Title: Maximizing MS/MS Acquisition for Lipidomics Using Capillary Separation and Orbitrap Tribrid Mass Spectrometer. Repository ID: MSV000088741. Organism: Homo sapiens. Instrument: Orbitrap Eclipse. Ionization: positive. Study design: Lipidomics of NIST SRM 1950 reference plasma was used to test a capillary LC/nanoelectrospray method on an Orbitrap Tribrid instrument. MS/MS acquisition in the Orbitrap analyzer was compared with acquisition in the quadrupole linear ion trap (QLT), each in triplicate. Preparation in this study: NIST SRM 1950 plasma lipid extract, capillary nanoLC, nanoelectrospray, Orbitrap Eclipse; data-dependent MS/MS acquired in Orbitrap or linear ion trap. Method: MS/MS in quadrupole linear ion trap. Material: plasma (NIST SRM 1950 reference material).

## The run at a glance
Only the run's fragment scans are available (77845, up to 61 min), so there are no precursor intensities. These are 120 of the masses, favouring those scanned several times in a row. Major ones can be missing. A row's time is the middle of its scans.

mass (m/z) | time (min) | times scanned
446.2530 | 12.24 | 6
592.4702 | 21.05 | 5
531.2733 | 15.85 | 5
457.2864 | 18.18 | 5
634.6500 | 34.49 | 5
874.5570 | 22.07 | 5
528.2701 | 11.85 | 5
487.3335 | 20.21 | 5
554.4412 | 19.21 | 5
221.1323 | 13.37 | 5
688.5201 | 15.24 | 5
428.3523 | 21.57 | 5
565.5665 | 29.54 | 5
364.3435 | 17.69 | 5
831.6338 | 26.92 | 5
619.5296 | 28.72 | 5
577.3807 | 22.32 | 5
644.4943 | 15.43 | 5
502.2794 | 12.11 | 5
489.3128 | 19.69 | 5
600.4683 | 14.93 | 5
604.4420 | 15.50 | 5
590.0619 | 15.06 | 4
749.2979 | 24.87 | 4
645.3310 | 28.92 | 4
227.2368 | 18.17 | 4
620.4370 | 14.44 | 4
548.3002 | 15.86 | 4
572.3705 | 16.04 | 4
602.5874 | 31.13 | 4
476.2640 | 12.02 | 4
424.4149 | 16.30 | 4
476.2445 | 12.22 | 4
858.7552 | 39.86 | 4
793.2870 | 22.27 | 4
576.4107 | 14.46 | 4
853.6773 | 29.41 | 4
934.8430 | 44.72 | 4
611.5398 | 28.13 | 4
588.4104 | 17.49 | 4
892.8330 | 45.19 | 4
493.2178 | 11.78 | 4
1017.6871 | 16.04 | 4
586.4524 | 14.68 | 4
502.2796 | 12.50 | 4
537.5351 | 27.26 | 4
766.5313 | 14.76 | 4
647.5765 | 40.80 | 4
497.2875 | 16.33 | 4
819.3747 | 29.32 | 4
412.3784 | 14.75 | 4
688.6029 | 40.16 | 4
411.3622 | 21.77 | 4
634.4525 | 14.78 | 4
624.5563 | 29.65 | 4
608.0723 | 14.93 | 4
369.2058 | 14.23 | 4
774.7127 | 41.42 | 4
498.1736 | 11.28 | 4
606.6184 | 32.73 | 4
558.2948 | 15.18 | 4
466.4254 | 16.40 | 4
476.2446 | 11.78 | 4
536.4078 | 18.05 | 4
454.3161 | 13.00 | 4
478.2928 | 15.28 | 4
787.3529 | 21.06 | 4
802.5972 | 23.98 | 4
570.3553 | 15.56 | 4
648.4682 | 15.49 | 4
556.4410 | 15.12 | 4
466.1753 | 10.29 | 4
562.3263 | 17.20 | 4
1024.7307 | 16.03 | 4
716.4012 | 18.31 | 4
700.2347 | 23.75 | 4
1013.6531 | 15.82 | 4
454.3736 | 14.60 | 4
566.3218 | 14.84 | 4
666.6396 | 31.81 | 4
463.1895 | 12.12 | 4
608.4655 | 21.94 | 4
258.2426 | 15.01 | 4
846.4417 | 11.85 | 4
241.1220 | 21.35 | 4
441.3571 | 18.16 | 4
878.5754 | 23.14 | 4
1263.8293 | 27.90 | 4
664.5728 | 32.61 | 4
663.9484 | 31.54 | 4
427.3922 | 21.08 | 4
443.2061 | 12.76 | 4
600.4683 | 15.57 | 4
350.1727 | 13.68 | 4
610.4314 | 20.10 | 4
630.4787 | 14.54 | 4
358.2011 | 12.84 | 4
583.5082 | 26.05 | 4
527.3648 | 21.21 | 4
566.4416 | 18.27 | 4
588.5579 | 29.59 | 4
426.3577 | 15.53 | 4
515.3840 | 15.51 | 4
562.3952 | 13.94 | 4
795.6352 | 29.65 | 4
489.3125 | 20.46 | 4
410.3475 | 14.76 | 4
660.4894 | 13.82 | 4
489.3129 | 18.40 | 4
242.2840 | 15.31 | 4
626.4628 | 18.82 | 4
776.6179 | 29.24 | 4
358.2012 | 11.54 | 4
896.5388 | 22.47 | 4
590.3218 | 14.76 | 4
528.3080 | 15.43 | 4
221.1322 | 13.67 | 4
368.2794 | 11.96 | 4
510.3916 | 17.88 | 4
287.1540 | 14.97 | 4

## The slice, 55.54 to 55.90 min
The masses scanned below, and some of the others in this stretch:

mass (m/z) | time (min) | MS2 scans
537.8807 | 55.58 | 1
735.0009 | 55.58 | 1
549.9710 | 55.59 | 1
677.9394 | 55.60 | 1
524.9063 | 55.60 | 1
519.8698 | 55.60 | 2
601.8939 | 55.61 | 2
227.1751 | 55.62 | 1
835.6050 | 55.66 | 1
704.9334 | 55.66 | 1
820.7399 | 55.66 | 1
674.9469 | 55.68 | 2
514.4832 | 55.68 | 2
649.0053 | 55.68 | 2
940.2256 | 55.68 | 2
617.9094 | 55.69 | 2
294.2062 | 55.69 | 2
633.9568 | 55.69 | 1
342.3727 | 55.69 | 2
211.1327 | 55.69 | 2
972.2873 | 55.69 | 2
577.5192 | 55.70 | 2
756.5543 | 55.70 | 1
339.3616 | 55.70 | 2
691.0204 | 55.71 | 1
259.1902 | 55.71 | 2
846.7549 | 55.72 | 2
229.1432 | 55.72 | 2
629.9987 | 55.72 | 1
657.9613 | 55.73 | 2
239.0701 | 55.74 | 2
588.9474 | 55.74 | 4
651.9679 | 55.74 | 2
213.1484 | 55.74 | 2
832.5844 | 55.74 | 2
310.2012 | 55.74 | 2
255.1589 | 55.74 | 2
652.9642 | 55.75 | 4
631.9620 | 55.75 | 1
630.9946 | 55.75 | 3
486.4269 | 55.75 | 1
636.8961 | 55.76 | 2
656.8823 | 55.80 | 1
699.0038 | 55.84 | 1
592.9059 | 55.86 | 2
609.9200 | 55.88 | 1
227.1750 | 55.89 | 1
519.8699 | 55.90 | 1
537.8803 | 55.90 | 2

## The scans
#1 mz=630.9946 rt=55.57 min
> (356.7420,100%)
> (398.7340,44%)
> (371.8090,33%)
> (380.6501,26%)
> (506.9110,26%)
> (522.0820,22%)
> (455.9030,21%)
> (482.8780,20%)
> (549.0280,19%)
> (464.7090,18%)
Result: Reads as inorganic or metal-containing ion. (p = 0.65)

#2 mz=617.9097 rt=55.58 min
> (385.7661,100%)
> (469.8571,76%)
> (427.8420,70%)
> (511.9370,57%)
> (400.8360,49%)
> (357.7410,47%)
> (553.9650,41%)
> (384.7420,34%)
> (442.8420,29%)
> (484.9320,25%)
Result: Reads as inorganic or metal-containing ion. (p = 0.65)

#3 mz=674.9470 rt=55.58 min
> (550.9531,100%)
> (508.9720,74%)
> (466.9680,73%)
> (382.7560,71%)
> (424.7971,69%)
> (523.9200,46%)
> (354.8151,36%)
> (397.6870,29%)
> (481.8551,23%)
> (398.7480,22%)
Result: Reads as inorganic or metal-containing ion. (p = 0.65)

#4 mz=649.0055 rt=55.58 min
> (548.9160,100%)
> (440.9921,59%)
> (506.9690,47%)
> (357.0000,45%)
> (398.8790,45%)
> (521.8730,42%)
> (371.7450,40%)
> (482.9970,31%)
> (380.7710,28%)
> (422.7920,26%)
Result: Reads as inorganic or metal-containing ion. (p = 0.65)

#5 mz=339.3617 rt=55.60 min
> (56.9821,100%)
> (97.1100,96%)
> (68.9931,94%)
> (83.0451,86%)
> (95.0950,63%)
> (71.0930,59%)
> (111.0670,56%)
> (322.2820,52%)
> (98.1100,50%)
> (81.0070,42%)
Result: No annotation.

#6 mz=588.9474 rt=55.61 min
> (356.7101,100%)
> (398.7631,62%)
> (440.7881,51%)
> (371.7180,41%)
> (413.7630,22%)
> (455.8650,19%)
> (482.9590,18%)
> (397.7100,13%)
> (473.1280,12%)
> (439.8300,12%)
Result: Reads as inorganic or metal-containing ion. (p = 0.65)

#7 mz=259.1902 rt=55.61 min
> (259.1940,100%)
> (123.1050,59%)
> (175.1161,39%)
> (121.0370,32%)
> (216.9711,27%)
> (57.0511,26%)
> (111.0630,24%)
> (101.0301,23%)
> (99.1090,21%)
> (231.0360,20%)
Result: No confident match or formula.

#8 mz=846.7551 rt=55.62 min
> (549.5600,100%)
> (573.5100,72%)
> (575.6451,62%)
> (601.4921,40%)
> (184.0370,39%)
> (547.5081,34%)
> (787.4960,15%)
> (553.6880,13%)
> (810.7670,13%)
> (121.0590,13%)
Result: Ion formula probably C53H100NO6+. (p = 0.89).
Annotated peaks: 184.0370 C8H8O5+•; 547.5081 C36H67O3+; 549.5600 C37H73O2+; 573.5100 C37H67NO3+•; 575.6451 C41H83+

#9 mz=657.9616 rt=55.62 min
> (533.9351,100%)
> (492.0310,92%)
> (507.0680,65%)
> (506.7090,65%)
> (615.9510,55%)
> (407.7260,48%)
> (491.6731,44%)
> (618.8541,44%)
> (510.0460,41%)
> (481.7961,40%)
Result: Reads as inorganic or metal-containing ion. (p = 0.65)

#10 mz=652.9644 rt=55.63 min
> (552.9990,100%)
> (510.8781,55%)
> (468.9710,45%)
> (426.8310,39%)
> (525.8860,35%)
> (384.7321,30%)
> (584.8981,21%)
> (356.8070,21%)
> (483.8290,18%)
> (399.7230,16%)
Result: Reads as inorganic or metal-containing ion. (p = 0.65)

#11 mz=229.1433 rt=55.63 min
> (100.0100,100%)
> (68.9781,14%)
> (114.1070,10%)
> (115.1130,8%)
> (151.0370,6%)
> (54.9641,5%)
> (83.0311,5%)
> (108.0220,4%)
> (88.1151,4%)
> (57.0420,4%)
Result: Ion formula probably C12H21O4+. Another ion of the same compound would help confirm this. Much of the strong signal is not assigned to this ion.

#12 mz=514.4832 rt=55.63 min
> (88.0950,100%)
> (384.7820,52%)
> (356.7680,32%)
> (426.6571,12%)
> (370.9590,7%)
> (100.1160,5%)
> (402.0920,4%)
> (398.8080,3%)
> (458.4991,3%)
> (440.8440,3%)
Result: Ion formula probably C31H64NO4+. This scan alone may not settle the call. Much of the strong signal is not assigned to this ion.

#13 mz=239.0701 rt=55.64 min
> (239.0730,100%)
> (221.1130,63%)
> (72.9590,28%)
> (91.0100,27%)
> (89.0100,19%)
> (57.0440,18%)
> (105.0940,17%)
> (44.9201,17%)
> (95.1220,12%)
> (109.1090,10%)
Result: Unknown.

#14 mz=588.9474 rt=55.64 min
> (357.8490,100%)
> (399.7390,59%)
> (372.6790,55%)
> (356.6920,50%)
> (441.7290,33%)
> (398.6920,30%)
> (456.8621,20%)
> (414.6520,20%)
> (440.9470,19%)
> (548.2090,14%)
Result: Reads as inorganic or metal-containing ion. (p = 0.65)

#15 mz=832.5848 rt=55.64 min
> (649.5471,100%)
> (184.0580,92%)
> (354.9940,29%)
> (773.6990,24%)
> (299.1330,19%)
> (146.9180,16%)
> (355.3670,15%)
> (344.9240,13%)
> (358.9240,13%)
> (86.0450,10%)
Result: Ion formula probably C48H83NO8P+. This scan alone may not settle the call.

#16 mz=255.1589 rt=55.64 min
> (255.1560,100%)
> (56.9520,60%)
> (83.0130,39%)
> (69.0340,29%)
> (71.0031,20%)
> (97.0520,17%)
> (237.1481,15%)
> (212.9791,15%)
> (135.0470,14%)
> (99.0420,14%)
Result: Losses from the precursor: H2O to 237.1481.

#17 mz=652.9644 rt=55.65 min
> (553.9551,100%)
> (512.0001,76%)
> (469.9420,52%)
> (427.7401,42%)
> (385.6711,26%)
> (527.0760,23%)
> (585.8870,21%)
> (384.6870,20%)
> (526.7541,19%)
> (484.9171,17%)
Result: Reads as inorganic or metal-containing ion. (p = 0.65)

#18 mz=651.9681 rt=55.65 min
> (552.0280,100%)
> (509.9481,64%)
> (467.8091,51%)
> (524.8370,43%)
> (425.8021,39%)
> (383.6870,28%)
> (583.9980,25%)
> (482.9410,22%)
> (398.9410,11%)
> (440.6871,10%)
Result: Reads as inorganic or metal-containing ion. (p = 0.65)

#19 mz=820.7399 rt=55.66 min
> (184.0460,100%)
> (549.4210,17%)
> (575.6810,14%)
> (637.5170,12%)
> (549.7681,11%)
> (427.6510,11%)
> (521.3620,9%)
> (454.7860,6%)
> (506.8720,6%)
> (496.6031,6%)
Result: Ion formula probably C51H98NO6+. This scan alone may not settle the call. Much of the strong signal is not assigned to this ion.

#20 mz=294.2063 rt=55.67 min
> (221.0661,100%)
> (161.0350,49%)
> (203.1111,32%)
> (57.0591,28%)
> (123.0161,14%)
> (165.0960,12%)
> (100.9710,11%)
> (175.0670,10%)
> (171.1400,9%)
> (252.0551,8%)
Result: Ion formula probably C17H28NO3+. Much of the strong signal is not assigned to this ion.

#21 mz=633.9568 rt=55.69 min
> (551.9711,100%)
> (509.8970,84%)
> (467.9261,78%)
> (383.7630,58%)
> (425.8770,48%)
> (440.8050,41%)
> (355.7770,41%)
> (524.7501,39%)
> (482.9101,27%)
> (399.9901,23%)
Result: Reads as inorganic or metal-containing ion. (p = 0.65)

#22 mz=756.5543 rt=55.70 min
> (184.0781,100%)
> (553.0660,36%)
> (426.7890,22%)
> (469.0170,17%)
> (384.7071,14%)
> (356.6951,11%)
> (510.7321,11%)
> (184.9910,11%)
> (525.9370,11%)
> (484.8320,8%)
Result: Ion formula probably C42H79NO8P+. Much of the strong signal is not assigned to this ion.

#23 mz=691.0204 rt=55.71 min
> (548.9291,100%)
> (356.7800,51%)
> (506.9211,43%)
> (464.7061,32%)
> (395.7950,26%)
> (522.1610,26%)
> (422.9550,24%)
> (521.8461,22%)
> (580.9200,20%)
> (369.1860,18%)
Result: Reads as inorganic or metal-containing ion. (p = 0.65)

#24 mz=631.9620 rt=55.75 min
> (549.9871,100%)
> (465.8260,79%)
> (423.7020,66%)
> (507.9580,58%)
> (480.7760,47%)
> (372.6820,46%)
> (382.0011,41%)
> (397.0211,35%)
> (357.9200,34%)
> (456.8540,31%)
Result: Reads as inorganic or metal-containing ion. (p = 0.65)

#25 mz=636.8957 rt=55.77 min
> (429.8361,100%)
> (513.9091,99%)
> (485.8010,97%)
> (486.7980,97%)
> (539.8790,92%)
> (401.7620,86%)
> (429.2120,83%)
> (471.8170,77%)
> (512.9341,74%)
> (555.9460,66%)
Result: Reads as inorganic or metal-containing ion. (p = 0.65)

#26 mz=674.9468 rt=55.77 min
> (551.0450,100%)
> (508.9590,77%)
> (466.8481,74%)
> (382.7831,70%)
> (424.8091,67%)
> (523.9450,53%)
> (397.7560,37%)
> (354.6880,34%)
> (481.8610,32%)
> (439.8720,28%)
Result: Reads as inorganic or metal-containing ion. (p = 0.65)

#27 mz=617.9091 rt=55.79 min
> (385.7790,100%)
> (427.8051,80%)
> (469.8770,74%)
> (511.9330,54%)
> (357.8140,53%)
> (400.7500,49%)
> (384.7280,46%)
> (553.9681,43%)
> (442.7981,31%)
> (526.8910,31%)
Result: Reads as inorganic or metal-containing ion. (p = 0.65)

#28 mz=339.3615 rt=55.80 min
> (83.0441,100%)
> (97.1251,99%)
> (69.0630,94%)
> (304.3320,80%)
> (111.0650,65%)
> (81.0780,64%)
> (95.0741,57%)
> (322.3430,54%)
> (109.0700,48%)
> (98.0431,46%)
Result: No confident match or formula.

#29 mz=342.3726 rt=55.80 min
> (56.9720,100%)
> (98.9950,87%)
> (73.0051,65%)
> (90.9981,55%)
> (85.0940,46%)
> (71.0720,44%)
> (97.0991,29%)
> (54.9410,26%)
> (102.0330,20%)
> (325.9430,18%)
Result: Unassigned.

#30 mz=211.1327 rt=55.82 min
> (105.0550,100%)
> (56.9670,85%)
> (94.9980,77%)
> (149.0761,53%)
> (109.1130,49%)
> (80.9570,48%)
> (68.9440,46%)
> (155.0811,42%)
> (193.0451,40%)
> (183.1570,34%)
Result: Ion formula probably C12H19O3+.

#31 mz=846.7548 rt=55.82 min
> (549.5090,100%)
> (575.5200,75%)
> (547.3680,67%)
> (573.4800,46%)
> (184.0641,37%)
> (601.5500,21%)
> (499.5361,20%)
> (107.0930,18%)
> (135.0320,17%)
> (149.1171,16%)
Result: Composition C53H100NO6+; not identified further.

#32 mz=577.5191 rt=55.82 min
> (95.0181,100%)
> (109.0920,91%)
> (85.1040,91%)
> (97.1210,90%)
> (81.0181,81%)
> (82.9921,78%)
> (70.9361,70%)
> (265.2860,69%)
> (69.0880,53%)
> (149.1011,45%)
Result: Unassigned.

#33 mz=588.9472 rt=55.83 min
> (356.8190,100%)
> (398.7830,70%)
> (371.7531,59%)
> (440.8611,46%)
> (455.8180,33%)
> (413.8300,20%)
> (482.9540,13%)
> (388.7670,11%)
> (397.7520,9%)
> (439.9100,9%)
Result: Reads as inorganic or metal-containing ion. (p = 0.65)

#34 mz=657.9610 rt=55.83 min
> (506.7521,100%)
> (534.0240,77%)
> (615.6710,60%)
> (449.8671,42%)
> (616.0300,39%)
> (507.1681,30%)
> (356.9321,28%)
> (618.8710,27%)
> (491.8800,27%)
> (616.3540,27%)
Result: Reads as inorganic or metal-containing ion. (p = 0.65)

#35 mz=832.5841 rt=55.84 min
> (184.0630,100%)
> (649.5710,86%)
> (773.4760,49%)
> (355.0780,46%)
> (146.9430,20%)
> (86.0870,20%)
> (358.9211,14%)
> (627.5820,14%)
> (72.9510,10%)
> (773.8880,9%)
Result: Ion formula probably C48H83NO8P+. This scan alone may not settle the call.

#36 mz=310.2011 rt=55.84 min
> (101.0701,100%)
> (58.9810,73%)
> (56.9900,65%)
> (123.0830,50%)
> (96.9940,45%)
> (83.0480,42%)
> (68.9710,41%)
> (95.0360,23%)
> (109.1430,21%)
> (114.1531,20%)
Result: Ion formula probably C17H28NO4+. Much of the strong signal is not assigned to this ion.

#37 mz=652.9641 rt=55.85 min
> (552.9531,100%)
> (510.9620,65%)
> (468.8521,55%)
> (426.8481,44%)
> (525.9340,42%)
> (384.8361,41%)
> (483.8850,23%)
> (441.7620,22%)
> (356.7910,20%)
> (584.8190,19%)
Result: Reads as inorganic or metal-containing ion. (p = 0.65)

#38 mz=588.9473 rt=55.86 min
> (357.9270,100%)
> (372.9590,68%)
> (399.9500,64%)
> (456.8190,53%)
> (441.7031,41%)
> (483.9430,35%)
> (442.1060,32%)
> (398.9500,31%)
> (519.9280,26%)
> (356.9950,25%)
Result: Reads as inorganic or metal-containing ion. (p = 0.65)

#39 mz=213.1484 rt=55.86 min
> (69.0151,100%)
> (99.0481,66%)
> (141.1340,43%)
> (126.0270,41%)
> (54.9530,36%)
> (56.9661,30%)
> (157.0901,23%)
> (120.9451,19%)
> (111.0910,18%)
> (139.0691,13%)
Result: Unassigned.

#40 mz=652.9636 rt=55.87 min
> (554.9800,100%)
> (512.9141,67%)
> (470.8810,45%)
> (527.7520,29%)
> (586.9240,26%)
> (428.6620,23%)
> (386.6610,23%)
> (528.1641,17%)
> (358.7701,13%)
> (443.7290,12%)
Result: Reads as inorganic or metal-containing ion. (p = 0.65)

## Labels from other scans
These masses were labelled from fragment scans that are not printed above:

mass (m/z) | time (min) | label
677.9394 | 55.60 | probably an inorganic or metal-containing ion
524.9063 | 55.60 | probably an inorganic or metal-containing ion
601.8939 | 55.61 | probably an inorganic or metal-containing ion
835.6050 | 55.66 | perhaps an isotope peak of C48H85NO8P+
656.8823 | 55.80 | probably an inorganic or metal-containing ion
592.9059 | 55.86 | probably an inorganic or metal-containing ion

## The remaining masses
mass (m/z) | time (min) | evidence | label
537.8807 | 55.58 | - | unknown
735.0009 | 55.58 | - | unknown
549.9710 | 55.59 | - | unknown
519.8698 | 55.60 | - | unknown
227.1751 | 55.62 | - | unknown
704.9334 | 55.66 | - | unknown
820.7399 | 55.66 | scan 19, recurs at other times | tentatively C51H98NO6+ (the spectrum may be mixed) (perhaps background, or a peak's tail)
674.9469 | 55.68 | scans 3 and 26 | probably an inorganic or metal-containing ion
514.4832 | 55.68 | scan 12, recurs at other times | tentatively C31H64NO4+ (the spectrum may be mixed) (perhaps background, or a peak's tail)
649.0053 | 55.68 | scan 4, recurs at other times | probably an inorganic or metal-containing ion (perhaps background, or a peak's tail)
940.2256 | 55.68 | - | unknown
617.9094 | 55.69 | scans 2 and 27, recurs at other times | probably an inorganic or metal-containing ion (perhaps background, or a peak's tail)
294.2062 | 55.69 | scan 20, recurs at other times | tentatively C17H28NO3+ (the spectrum may be mixed) (perhaps background, or a peak's tail)
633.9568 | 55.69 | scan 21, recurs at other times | probably an inorganic or metal-containing ion (perhaps background, or a peak's tail)
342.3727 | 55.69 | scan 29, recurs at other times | unknown (perhaps background, or a peak's tail)
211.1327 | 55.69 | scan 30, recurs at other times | tentatively C12H19O3+ (perhaps background, or a peak's tail)
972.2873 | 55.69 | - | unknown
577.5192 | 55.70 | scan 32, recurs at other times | unknown (perhaps background, or a peak's tail)
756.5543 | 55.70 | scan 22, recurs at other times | tentatively C42H79NO8P+ (the spectrum may be mixed) (perhaps background, or a peak's tail)
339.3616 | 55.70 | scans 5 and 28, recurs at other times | unknown (perhaps background, or a peak's tail)
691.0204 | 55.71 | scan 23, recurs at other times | probably an inorganic or metal-containing ion (perhaps background, or a peak's tail)
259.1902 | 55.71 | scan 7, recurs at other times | unknown (perhaps background, or a peak's tail)
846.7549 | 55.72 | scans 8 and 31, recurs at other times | tentatively C53H100NO6+ (perhaps background, or a peak's tail)
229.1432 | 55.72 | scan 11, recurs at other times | tentatively C12H21O4+ (the spectrum may be mixed) (perhaps background, or a peak's tail)
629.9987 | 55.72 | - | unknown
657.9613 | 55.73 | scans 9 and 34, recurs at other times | probably an inorganic or metal-containing ion (perhaps background, or a peak's tail)
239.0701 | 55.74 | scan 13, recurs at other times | unknown (perhaps background, or a peak's tail)
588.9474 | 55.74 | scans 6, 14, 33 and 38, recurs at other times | probably an inorganic or metal-containing ion (perhaps background, or a peak's tail)
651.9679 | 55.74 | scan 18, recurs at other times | probably an inorganic or metal-containing ion (perhaps background, or a peak's tail)
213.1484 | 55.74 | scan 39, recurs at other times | unknown (perhaps background, or a peak's tail)
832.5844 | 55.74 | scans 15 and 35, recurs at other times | tentatively C48H83NO8P+ (perhaps background, or a peak's tail)
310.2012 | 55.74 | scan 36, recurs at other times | tentatively C17H28NO4+ (the spectrum may be mixed) (perhaps background, or a peak's tail)
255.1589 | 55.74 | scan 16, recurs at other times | unknown (perhaps background, or a peak's tail)
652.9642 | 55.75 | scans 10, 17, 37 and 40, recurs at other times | probably an inorganic or metal-containing ion (perhaps background, or a peak's tail)
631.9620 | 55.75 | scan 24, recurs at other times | probably an inorganic or metal-containing ion (perhaps background, or a peak's tail)
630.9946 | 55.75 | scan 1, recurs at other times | probably an inorganic or metal-containing ion (perhaps background, or a peak's tail)
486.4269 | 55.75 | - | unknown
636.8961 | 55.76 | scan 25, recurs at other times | probably an inorganic or metal-containing ion (perhaps background, or a peak's tail)
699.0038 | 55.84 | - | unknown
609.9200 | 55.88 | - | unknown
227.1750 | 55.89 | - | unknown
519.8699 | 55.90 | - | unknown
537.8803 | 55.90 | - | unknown